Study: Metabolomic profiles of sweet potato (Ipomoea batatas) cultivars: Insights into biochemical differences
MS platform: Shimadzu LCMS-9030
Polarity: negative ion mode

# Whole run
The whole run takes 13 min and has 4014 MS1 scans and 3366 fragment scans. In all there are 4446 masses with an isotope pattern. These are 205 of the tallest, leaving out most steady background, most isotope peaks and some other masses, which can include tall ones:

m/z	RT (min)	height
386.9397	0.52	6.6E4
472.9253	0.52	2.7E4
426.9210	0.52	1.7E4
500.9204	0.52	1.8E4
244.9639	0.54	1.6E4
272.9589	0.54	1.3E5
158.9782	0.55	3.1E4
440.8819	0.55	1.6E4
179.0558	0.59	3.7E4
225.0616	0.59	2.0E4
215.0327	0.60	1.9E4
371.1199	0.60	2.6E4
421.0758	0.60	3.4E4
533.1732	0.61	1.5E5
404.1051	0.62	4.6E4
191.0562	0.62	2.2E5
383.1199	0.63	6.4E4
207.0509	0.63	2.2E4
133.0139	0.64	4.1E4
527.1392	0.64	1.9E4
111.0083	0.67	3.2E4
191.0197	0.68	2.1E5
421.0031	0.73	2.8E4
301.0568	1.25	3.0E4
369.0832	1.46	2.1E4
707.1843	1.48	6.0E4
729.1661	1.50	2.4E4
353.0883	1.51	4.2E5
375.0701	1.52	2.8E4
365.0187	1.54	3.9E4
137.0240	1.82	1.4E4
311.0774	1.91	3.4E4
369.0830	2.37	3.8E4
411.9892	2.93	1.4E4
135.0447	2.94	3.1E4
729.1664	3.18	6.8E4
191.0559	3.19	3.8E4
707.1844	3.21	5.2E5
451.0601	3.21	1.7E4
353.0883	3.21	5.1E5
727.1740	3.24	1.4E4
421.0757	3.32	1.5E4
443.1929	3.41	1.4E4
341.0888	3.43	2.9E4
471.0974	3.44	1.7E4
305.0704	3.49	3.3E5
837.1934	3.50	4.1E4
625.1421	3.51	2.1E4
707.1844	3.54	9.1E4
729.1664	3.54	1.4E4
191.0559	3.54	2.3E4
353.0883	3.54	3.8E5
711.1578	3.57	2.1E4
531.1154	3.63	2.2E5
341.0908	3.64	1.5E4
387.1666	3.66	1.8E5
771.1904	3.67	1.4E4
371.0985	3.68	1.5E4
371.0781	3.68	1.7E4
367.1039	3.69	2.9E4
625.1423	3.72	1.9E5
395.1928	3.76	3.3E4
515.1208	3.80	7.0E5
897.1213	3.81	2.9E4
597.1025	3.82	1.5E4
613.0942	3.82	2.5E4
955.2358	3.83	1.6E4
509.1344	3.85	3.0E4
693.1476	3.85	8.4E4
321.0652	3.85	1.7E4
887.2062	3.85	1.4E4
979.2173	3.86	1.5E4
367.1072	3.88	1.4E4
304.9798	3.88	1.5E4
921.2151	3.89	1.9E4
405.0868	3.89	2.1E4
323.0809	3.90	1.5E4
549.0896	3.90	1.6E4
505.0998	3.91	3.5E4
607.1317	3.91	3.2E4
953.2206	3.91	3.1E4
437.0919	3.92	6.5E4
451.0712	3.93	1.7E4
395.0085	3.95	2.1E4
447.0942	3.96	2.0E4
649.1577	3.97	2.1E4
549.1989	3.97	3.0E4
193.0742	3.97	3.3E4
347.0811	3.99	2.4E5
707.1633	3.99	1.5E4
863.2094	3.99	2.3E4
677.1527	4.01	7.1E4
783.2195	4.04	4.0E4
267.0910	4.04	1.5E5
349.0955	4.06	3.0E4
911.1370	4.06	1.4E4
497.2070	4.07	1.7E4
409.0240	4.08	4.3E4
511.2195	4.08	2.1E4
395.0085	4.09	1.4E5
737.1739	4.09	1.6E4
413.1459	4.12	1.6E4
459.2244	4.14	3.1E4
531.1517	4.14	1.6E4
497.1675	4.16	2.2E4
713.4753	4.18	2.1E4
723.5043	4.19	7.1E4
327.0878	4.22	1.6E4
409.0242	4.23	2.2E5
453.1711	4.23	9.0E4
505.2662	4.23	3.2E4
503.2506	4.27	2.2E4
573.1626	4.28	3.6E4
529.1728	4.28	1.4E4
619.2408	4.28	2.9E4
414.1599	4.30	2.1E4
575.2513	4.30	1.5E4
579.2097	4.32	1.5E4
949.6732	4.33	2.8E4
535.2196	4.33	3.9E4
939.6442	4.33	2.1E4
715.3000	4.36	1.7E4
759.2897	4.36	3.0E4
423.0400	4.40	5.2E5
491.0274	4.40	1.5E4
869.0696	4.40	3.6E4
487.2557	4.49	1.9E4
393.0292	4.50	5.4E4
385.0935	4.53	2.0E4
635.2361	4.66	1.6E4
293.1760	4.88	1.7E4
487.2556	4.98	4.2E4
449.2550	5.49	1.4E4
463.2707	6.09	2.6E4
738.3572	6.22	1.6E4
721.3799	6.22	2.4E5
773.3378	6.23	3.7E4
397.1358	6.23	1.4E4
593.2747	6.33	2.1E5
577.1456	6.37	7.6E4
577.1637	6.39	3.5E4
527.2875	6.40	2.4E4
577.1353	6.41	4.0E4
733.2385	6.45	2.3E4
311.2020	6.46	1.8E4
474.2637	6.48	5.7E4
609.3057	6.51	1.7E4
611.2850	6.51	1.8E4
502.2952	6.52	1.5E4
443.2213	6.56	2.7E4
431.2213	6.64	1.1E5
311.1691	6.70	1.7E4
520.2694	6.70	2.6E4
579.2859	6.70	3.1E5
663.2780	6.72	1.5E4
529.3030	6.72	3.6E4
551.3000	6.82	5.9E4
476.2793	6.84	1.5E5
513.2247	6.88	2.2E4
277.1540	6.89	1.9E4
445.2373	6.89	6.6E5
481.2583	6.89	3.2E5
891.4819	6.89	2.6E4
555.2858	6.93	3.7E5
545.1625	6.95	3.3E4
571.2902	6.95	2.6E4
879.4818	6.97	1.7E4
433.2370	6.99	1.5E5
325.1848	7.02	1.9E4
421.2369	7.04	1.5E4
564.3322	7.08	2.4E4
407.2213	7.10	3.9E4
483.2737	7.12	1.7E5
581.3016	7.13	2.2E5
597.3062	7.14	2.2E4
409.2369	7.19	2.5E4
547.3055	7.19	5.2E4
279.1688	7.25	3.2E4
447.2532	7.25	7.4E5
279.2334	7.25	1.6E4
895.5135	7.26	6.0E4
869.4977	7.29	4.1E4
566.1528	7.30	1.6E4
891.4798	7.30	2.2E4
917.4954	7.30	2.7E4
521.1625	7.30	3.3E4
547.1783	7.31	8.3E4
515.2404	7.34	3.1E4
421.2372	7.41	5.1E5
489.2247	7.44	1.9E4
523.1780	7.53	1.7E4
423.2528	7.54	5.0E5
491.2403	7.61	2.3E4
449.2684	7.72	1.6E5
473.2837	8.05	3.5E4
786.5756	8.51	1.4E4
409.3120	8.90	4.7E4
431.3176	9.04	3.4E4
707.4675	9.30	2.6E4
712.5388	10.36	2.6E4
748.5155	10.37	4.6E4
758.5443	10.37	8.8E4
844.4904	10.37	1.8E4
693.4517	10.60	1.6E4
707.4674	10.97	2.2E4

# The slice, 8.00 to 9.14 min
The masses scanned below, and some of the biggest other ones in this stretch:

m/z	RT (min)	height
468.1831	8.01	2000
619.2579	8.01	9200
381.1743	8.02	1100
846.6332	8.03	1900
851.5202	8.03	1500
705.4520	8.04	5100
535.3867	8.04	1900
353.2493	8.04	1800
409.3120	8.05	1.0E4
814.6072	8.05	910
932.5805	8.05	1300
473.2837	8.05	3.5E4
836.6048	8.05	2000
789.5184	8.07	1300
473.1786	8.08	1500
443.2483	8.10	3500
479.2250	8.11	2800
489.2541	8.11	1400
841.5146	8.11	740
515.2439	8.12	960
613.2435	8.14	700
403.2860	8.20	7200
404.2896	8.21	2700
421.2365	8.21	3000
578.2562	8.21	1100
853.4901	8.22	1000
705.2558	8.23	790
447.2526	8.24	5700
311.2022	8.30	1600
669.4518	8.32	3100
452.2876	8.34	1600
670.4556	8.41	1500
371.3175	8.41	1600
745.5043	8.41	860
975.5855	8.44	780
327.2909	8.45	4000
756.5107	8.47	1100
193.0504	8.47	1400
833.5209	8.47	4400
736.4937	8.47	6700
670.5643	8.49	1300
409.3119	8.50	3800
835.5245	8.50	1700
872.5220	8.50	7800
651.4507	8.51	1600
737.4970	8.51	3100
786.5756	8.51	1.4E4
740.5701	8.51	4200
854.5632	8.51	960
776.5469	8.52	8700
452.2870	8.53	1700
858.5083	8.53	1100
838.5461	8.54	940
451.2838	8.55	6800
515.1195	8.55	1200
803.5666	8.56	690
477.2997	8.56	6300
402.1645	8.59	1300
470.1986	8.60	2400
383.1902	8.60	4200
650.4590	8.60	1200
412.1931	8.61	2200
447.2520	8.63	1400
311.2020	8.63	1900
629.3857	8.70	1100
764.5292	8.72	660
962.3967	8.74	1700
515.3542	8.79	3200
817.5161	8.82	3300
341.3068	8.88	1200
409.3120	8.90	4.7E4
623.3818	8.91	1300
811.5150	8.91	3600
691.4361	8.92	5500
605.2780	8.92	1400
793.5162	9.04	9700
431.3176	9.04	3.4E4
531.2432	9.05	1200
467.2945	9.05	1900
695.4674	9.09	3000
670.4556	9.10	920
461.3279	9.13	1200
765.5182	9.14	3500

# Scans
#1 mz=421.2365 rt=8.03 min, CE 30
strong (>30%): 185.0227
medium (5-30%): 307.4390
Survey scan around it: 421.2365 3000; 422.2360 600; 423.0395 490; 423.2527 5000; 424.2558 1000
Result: C20H38O7P-; most likely C20H39O7P as [M-H]-. No structure assigned. Likely class: Glycerophospholipids. A better scan would help confirm this.
Fragment ions:
  185.0227: C4H10O6P-
Chance of each structure for C20H39O7P [M-H]-:
  CCCCCCC=CCCCCCCCC(=O)OCC(O)COP(=O)(O)OC (in silico) 14%
  none of these 86%

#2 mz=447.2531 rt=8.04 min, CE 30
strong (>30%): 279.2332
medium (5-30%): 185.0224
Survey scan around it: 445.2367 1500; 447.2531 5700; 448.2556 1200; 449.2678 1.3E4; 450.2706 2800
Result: [M-H]- of C22H41O7P; a weak lead is CCCCCC=CCC=CCCCCCCCC(=O)OCC(O)COP(=O)(O)OC or something close to it.
Fragment ions:
  185.0224: C4H10O6P-
  279.2332: C18H31O2-

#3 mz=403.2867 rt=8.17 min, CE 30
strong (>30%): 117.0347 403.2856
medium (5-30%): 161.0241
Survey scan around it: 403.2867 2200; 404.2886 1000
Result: C25H39O4-; most likely C25H40O4 as [M-H]-. No structure assigned. Likely class: Benzene and substituted derivatives.
Fragment ions:
  117.0347: C8H5O-
  161.0241: C9H5O3-
  403.2856: C25H39O4- (precursor)
Chance of each structure for C25H40O4 [M-H]-:
  bis(2-ethylhexyl) 2-phenylpropanedioate, CCCCC(CC)COC(=O)C(C(=O)OCC(CC)CCCC)c1ccccc1 16%
  hexadecyl 3-(3,4-dihydroxyphenyl)prop-2-enoate, CCCCCCCCCCCCCCCCOC(=O)C=Cc1ccc(O)c(O)c1 11%
  bis(2-ethylhexyl) cyclohepta-1,3,6-triene-1,2-dicarboxylate, CCCCC(CC)COC(=O)C1=C(C(=O)OCC(CC)CCCC)C=CCC=C1 4%
  none of these 69%

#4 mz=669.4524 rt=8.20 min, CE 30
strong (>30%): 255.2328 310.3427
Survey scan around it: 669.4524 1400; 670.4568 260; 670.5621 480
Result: C37H66O8P-; most likely C37H67O8P as [M-H]-. No structure assigned. Likely class: Glycerophospholipids. A better scan would help confirm this.
Fragment ions:
  255.2328: C16H31O2-

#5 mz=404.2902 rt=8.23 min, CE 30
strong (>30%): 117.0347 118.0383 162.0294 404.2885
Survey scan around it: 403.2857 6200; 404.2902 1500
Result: Best ion formula, uncertain: C25H39O4-. The selected precursor is its M+1 isotope peak.

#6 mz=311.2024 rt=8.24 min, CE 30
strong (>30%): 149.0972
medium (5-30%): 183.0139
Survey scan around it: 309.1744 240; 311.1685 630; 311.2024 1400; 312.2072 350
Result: C21H27O2-; most likely C21H28O2 as [M-H]-. No structure assigned.
Fragment ions:
  149.0972: C10H13O-
Chance of each structure for C21H28O2 [M-H]-:
  2-[(3,5-diethyl-2-hydroxyphenyl)methyl]-4,6-diethylphenol, CCc1cc(CC)c(O)c(Cc2cc(CC)cc(CC)c2O)c1 10%
  Cc1cc(Cc2cc(C)c(C(C)C)cc2O)c(O)cc1C(C)C 7%
  2-tert-butyl-6-[(3-tert-butyl-2-hydroxyphenyl)methyl]phenol, CC(C)(C)c1cccc(Cc2cccc(C(C)(C)C)c2O)c1O 6%
  4-tert-butyl-2-[(5-tert-butyl-2-hydroxyphenyl)methyl]phenol, CC(C)(C)c1ccc(O)c(Cc2cc(C(C)(C)C)ccc2O)c1 6%
  none of these 71%

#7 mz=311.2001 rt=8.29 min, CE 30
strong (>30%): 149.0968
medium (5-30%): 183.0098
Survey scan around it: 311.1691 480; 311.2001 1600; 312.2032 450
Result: C21H27O2-; most likely C21H28O2 as [M-H]-. No structure assigned. Likely class: Benzene and substituted derivatives.
Fragment ions:
  149.0968: C10H13O-
Chance of each structure for C21H28O2 [M-H]-:
  2-[(3,5-diethyl-2-hydroxyphenyl)methyl]-4,6-diethylphenol, CCc1cc(CC)c(O)c(Cc2cc(CC)cc(CC)c2O)c1 10%
  Cc1cc(Cc2cc(C)c(C(C)C)cc2O)c(O)cc1C(C)C 7%
  2-tert-butyl-6-[(3-tert-butyl-2-hydroxyphenyl)methyl]phenol, CC(C)(C)c1cccc(Cc2cccc(C(C)(C)C)c2O)c1O 6%
  4-tert-butyl-2-[(5-tert-butyl-2-hydroxyphenyl)methyl]phenol, CC(C)(C)c1ccc(O)c(Cc2cc(C(C)(C)C)ccc2O)c1 6%
  none of these 71%

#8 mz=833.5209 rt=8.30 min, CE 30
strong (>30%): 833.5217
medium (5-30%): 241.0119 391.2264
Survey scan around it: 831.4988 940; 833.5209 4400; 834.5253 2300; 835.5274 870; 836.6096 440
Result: C43H78O13P-; most likely C43H79O13P as [M-H]-. No structure assigned. Likely class: Glycerophospholipids. A better scan would help confirm this.
Fragment ions:
  241.0119: C6H10O8P-
  833.5217: C43H78O13P- (precursor)

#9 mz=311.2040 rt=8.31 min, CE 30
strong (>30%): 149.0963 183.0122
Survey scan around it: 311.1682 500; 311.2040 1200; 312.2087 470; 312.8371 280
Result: C21H27O2-; most likely C21H28O2 as [M-H]-. No structure assigned.
Fragment ions:
  149.0963: C10H13O-
Chance of each structure for C21H28O2 [M-H]-:
  2-[(3,5-diethyl-2-hydroxyphenyl)methyl]-4,6-diethylphenol, CCc1cc(CC)c(O)c(Cc2cc(CC)cc(CC)c2O)c1 10%
  Cc1cc(Cc2cc(C)c(C(C)C)cc2O)c(O)cc1C(C)C 7%
  2-tert-butyl-6-[(3-tert-butyl-2-hydroxyphenyl)methyl]phenol, CC(C)(C)c1cccc(Cc2cccc(C(C)(C)C)c2O)c1O 6%
  4-tert-butyl-2-[(5-tert-butyl-2-hydroxyphenyl)methyl]phenol, CC(C)(C)c1ccc(O)c(Cc2cc(C(C)(C)C)ccc2O)c1 6%
  none of these 71%

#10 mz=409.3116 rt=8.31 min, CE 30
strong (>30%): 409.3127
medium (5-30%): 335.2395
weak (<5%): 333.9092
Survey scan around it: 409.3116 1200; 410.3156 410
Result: The ion is C28H41O2-. A better scan would help confirm this.

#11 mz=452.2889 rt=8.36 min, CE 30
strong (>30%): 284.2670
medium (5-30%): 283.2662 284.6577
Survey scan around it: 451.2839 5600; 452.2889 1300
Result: Best ion formula, uncertain: C22H44O7P-. The selected precursor is its M+1 isotope peak.

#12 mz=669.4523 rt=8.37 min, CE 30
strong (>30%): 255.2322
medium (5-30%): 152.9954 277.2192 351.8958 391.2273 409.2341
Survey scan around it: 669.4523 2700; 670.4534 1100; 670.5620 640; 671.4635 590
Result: C37H66O8P-; most likely C37H67O8P as [M-H]-. No structure assigned. Likely class: Glycerophospholipids.
Fragment ions:
  152.9954: C3H6O5P-
  255.2322: C16H31O2-
  409.2341: C19H38O7P-

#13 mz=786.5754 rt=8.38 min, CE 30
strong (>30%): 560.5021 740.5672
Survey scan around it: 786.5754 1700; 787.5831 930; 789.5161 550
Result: The ion is C43H80NO11-. Likely class: Sphingolipids.
Fragment ions:
  560.5021: C36H66NO3-
  740.5672: C42H78NO9-

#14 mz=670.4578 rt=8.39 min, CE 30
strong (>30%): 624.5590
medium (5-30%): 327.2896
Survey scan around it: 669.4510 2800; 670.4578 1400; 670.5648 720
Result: Best ion formula, uncertain: C37H66O8P-. The selected precursor is its M+1 isotope peak.

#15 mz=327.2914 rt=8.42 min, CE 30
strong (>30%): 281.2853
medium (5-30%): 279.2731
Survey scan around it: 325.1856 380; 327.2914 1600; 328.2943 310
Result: The ion is C20H39O3-. Likely class: Fatty Acyls.
Fragment ions:
  281.2853: C19H37O-

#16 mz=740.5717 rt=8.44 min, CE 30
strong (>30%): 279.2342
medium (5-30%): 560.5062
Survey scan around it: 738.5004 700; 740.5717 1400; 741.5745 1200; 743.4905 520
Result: Comes out with scan 13, and the two masses fit one molecule, C42H79NO9, as [M+HCOO]- there and [M-H]- here. The ion is then C42H78NO9-.

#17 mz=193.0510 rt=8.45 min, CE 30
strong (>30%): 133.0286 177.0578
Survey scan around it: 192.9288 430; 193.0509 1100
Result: The ion is C10H9O4-.
Fragment ions:
  133.0286: C8H5O2-

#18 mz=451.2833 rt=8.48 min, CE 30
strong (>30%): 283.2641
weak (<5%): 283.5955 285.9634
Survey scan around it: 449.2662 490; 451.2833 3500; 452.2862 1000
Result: [M-H]- of C22H45O7P; a weak lead is CCCCCCCCCCCCCCCCCC(=O)OCC(O)COP(=O)(O)OC or something close to it. A better scan would help confirm this.
Fragment ions:
  283.2641: C18H35O2-

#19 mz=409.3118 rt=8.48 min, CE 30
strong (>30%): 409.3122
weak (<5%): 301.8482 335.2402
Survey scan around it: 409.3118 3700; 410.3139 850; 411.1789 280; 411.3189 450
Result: The ion is C28H41O2-. A better scan would help confirm this.

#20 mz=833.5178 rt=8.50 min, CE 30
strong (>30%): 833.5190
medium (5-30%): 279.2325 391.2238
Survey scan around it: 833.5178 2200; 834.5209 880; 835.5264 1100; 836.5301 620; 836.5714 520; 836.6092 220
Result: Probably PI 34:2, C43H79O13P, as [M-H]-.
Fragment ions:
  279.2325: C18H31O2-
  391.2238: C19H36O6P-
  833.5190: C43H78O13P- (precursor)

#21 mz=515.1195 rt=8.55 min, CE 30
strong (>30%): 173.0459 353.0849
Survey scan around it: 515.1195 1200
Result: [M-H]- of C25H24O12; probably 3,4-di-O-caffeoylquinic acid, O=C(C=Cc1ccc(O)c(O)c1)OC1CC(O)(C(=O)O)CC(O)C1OC(=O)C=Cc1ccc(O)c(O)c1 or a near isomer. Likely class: Cinnamic acids and derivatives.
Fragment ions:
  173.0459: C7H9O5-
Chance of each structure for C25H24O12 [M-H]-:
  3,4-di-O-caffeoylquinic acid, O=C(C=Cc1ccc(O)c(O)c1)OC1CC(O)(C(=O)O)CC(O)C1OC(=O)C=Cc1ccc(O)c(O)c1 7%
  Isochlorogenic acid A, O=C(C=Cc1ccc(O)c(O)c1)OC1CC(O)(C(=O)O)CC(OC(=O)C=Cc2ccc(O)c(O)c2)C1O 7%
  O=C(C=Cc1ccc(O)c(O)c1)OC1CC(O)(C(=O)O)CC(O)C1OC(=O)C=Cc1cc(O)cc(O)c1 6%
  Cynarin, O=C(C=Cc1ccc(O)c(O)c1)OC1CC(OC(=O)C=Cc2ccc(O)c(O)c2)(C(=O)O)CC(O)C1O 6%
  O=C(C=Cc1ccc(O)c(O)c1)OC1CCC(O)(C(=O)O)C(O)C1OC(=O)C=Cc1ccc(O)c(O)c1 4%
  none of these 70%

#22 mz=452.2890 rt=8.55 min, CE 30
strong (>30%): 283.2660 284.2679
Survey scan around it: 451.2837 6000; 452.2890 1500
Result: Best ion formula, uncertain: C22H44O7P-. The selected precursor is its M+1 isotope peak.

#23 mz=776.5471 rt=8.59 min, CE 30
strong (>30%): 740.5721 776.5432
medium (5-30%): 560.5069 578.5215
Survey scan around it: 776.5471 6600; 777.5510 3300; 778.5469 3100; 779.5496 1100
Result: This mass peaks at the same time as that of scan 13, and the two masses fit one molecule, C42H79NO9, as [M+HCOO]- there and [M+Cl]- here. So this ion is probably C42H79ClNO9-.

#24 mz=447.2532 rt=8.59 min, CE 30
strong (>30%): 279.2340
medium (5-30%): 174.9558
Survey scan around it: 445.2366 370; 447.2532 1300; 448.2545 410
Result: Best ion formula, uncertain: C22H40O7P-. A better scan would help confirm this.

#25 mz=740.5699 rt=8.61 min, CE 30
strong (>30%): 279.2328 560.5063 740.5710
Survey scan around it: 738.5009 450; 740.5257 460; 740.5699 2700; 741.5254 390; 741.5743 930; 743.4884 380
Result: This mass peaks at the same time as that of scan 13, and together they fit one molecule, C42H79NO9, as [M+HCOO]- there and [M-H]- here. Tentatively the lipid HexCer 36:2;O3 (C42H79NO9, [M-H]-).
Fragment ions:
  279.2328: C18H31O2-
  560.5063: C36H66NO3-
  740.5710: C42H78NO9- (precursor)

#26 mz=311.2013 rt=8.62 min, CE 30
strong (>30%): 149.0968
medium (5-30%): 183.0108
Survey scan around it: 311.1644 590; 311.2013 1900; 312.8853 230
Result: C21H27O2-; most likely C21H28O2 as [M-H]-. No structure assigned. Likely class: Benzene and substituted derivatives.
Fragment ions:
  149.0968: C10H13O-
Chance of each structure for C21H28O2 [M-H]-:
  2-[(3,5-diethyl-2-hydroxyphenyl)methyl]-4,6-diethylphenol, CCc1cc(CC)c(O)c(Cc2cc(CC)cc(CC)c2O)c1 10%
  Cc1cc(Cc2cc(C)c(C(C)C)cc2O)c(O)cc1C(C)C 7%
  2-tert-butyl-6-[(3-tert-butyl-2-hydroxyphenyl)methyl]phenol, CC(C)(C)c1cccc(Cc2cccc(C(C)(C)C)c2O)c1O 6%
  4-tert-butyl-2-[(5-tert-butyl-2-hydroxyphenyl)methyl]phenol, CC(C)(C)c1ccc(O)c(Cc2cc(C(C)(C)C)ccc2O)c1 6%
  none of these 71%

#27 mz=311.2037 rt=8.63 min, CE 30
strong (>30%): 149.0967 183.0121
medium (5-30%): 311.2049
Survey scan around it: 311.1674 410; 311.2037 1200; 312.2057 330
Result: C21H27O2-; most likely C21H28O2 as [M-H]-. No structure assigned.
Fragment ions:
  149.0967: C10H13O-
  311.2049: C21H27O2- (precursor)
Chance of each structure for C21H28O2 [M-H]-:
  2-[(3,5-diethyl-2-hydroxyphenyl)methyl]-4,6-diethylphenol, CCc1cc(CC)c(O)c(Cc2cc(CC)cc(CC)c2O)c1 10%
  Cc1cc(Cc2cc(C)c(C(C)C)cc2O)c(O)cc1C(C)C 7%
  2-tert-butyl-6-[(3-tert-butyl-2-hydroxyphenyl)methyl]phenol, CC(C)(C)c1cccc(Cc2cccc(C(C)(C)C)c2O)c1O 6%
  4-tert-butyl-2-[(5-tert-butyl-2-hydroxyphenyl)methyl]phenol, CC(C)(C)c1ccc(O)c(Cc2cc(C(C)(C)C)ccc2O)c1 6%
  none of these 71%

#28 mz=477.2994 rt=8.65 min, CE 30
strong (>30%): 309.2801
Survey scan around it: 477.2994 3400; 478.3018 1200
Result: Best ion formula, uncertain: C29H42NaO4-. This ion alone may not settle the call.
Fragment ions:
  309.2801: C20H37O2-

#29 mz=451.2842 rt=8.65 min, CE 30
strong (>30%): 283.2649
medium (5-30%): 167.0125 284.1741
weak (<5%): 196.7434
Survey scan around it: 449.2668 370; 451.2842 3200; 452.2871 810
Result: [M-H]- of C22H45O7P; a weak lead is CCCCCCCCCCCCCCCCCC(=O)OCC(O)COP(=O)(O)OC or something close to it. Likely class: Glycerophospholipids.
Fragment ions:
  283.2649: C18H35O2-

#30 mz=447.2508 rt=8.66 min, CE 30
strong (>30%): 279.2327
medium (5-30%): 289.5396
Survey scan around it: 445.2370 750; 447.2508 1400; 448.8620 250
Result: C22H40O7P-; most likely C22H41O7P as [M-H]-. No structure assigned. A better scan would help confirm this.
Fragment ions:
  279.2327: C18H31O2-
Chance of each structure for C22H41O7P [M-H]-:
  CCCCCC=CCC=CCCCCCCCC(=O)OCC(O)COP(=O)(O)OC 40%
  none of these 60%

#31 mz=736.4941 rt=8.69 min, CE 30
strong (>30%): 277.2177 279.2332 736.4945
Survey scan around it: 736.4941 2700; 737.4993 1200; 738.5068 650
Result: C41H71NO8P-; most likely C41H72NO8P as [M-H]-. No structure assigned. Likely class: Glycerophospholipids.
Fragment ions:
  277.2177: C18H29O2-
  279.2332: C18H31O2-
  736.4945: C41H71NO8P- (precursor)

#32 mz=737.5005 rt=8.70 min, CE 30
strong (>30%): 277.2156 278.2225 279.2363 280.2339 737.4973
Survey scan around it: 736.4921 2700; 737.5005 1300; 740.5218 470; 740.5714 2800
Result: Best ion formula, uncertain: C41H71NO8P-. The selected precursor is its M+1 isotope peak.

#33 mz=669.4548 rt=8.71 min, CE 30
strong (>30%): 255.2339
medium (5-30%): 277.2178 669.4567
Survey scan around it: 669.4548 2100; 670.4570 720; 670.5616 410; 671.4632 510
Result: C37H66O8P-; most likely C37H67O8P as [M-H]-. No structure assigned. A better scan would help confirm this.
Fragment ions:
  255.2339: C16H31O2-
  277.2178: C18H29O2-
  669.4567: C37H66O8P- (precursor)

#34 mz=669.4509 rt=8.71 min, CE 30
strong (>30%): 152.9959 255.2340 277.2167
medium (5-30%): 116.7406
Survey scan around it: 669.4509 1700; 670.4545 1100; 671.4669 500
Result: The ion is C37H66O8P-. Likely class: Glycerophospholipids.
Fragment ions:
  152.9959: C3H6O5P-
  277.2167: C18H29O2-

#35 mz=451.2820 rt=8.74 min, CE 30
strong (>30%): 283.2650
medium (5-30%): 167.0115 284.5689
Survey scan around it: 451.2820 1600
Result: C22H44O7P-; most likely C22H45O7P as [M-H]-. No structure assigned. Likely class: Glycerophospholipids.
Fragment ions:
  167.0115: C4H8O5P-
  283.2650: C18H35O2-

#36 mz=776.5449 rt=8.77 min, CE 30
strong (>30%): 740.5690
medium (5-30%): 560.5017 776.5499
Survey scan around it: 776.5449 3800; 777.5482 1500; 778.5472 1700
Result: Elutes with scan 25, and the two masses fit one molecule, C42H79NO9, as [M-H]- there and [M+Cl]- here. Tentatively the lipid HexCer 36:2;O3 (C42H79NO9, [M+Cl]-).
Fragment ions:
  740.5690: C42H78NO9-
  776.5499: C42H79ClNO9- (precursor)

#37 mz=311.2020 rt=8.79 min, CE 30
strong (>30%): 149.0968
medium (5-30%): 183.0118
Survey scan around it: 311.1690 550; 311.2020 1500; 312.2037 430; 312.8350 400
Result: C21H27O2-; most likely C21H28O2 as [M-H]-. No structure assigned. Likely class: Benzene and substituted derivatives.
Fragment ions:
  149.0968: C10H13O-
Chance of each structure for C21H28O2 [M-H]-:
  2-[(3,5-diethyl-2-hydroxyphenyl)methyl]-4,6-diethylphenol, CCc1cc(CC)c(O)c(Cc2cc(CC)cc(CC)c2O)c1 10%
  Cc1cc(Cc2cc(C)c(C(C)C)cc2O)c(O)cc1C(C)C 7%
  2-tert-butyl-6-[(3-tert-butyl-2-hydroxyphenyl)methyl]phenol, CC(C)(C)c1cccc(Cc2cccc(C(C)(C)C)c2O)c1O 6%
  4-tert-butyl-2-[(5-tert-butyl-2-hydroxyphenyl)methyl]phenol, CC(C)(C)c1ccc(O)c(Cc2cc(C(C)(C)C)ccc2O)c1 6%
  none of these 71%

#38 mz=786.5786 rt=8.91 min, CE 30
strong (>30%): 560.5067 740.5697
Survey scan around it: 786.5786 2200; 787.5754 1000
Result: This mass peaks at the same time as that of scan 25, and the two masses fit one molecule, C42H79NO9, as [M-H]- there and [M+HCOO]- here. So this ion is probably C43H80NO11-.
Fragment ions:
  560.5067: C36H66NO3-
  740.5697: C42H78NO9-

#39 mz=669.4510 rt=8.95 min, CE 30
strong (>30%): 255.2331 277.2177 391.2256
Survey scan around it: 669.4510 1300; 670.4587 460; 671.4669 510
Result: The ion is C37H66O8P-. Likely class: Glycerophospholipids.
Fragment ions:
  255.2331: C16H31O2-
  277.2177: C18H29O2-
  391.2256: C19H36O6P-

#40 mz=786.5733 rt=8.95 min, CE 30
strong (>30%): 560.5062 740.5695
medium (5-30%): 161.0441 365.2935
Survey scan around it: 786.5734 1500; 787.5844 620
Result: This mass peaks at the same time as that of scan 25, and together they fit one molecule, C42H79NO9, as [M-H]- there and [M+HCOO]- here. The ion is then C43H80NO11-.
Fragment ions:
  365.2935: C22H39NO3-•
  560.5062: C36H66NO3-
  740.5695: C42H78NO9-

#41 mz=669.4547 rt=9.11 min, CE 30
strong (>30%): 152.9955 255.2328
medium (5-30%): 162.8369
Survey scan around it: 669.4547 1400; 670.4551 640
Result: C37H66O8P-; most likely C37H67O8P as [M-H]-. No structure assigned. Likely class: Glycerophospholipids. A better scan would help confirm this.
Fragment ions:
  152.9955: C3H6O5P-
  255.2328: C16H31O2-

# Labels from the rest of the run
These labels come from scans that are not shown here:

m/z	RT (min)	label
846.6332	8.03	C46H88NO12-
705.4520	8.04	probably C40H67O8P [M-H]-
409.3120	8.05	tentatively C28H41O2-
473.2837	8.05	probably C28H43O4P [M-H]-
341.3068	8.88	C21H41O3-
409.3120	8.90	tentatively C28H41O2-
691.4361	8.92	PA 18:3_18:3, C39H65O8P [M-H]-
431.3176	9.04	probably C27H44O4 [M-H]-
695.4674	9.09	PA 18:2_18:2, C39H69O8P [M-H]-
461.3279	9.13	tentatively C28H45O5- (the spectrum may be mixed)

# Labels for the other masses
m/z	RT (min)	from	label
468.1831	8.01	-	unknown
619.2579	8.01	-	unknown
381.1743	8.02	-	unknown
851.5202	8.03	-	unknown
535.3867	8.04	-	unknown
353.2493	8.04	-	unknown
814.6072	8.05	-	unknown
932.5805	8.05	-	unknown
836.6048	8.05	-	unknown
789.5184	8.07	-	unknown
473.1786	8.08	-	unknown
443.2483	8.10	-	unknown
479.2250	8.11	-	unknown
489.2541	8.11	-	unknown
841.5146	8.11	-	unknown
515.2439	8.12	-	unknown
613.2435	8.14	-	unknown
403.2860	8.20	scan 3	probably C25H40O4 [M-H]-
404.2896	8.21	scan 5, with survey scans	probably an isotope peak of 403.2860
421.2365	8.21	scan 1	probably C20H39O7P [M-H]-
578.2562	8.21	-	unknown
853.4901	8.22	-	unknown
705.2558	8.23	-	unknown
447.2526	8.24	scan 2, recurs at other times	tentatively CCCCCC=CCC=CCCCCCCCC(=O)OCC(O)COP(=O)(O)OC or an isomer, C22H41O7P [M-H]- (perhaps background, or a peak's tail)
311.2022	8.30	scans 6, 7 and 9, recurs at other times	probably C21H28O2 [M-H]- (perhaps background, or a peak's tail)
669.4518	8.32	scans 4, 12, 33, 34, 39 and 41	probably C37H67O8P [M-H]-
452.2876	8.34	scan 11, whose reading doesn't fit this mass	unknown
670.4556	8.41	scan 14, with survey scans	probably an isotope peak of 669.4518
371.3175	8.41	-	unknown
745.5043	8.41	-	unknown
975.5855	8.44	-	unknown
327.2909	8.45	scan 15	C20H39O3-
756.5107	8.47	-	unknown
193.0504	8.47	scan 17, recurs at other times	C10H9O4- (perhaps background, or a peak's tail)
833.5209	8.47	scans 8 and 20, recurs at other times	likely PI 34:2, C43H79O13P [M-H]- (perhaps background, or a peak's tail)
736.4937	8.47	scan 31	probably C41H72NO8P [M-H]-
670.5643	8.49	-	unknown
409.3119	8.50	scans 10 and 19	probably C28H41O2-
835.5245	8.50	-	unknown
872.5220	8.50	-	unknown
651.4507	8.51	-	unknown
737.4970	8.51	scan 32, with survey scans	probably an isotope peak of 736.4937
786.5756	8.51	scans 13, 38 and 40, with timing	probably [M+HCOO]- of the molecule that gives 776.5469 (tentatively HexCer 36:2;O3)
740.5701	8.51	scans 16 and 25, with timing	probably [M-H]- of the molecule that gives 776.5469 (tentatively HexCer 36:2;O3)
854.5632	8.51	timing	probably [M+CF3COO]- of the molecule that gives 776.5469 (tentatively HexCer 36:2;O3)
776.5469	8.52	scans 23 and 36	tentatively HexCer 36:2;O3, C42H79NO9 [M+Cl]-
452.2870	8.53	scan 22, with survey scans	probably an isotope peak of 451.2838
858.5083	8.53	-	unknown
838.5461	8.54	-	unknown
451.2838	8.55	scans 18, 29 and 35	tentatively CCCCCCCCCCCCCCCCCC(=O)OCC(O)COP(=O)(O)OC or an isomer, C22H45O7P [M-H]-
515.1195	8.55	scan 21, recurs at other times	likely 3,4-di-O-caffeoylquinic acid or an isomer, C25H24O12 [M-H]- (perhaps background, or a peak's tail)
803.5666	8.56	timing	probably [M+NO3]- of the molecule that gives 776.5469 (tentatively HexCer 36:2;O3)
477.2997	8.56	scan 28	tentatively C29H42NaO4-
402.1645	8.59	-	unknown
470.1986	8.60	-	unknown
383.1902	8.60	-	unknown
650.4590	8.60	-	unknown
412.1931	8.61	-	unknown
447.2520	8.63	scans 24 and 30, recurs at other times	probably C22H41O7P [M-H]- (perhaps background, or a peak's tail)
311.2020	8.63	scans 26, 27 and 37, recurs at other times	probably C21H28O2 [M-H]- (perhaps background, or a peak's tail)
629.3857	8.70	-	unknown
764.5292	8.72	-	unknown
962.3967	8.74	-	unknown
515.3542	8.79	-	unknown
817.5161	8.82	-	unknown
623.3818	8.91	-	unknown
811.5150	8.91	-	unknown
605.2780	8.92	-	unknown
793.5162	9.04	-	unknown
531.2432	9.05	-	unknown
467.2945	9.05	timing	probably [M+Cl]- of the molecule that gives 431.3176 (C27H44O4)
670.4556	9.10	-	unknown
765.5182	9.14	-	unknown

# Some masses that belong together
- At 8.52 min, 5 masses probably come from one molecule, tentatively HexCer 36:2;O3 (C42H79NO9): 776.5469 [M+Cl]-, 740.5701 [M-H]-, 786.5756 [M+HCOO]-, 803.5666 [M+NO3]- and 854.5632 [M+CF3COO]-.
- At 9.04 min, 2 masses probably come from one molecule, C27H44O4: 431.3176 [M-H]- and 467.2945 [M+Cl]-.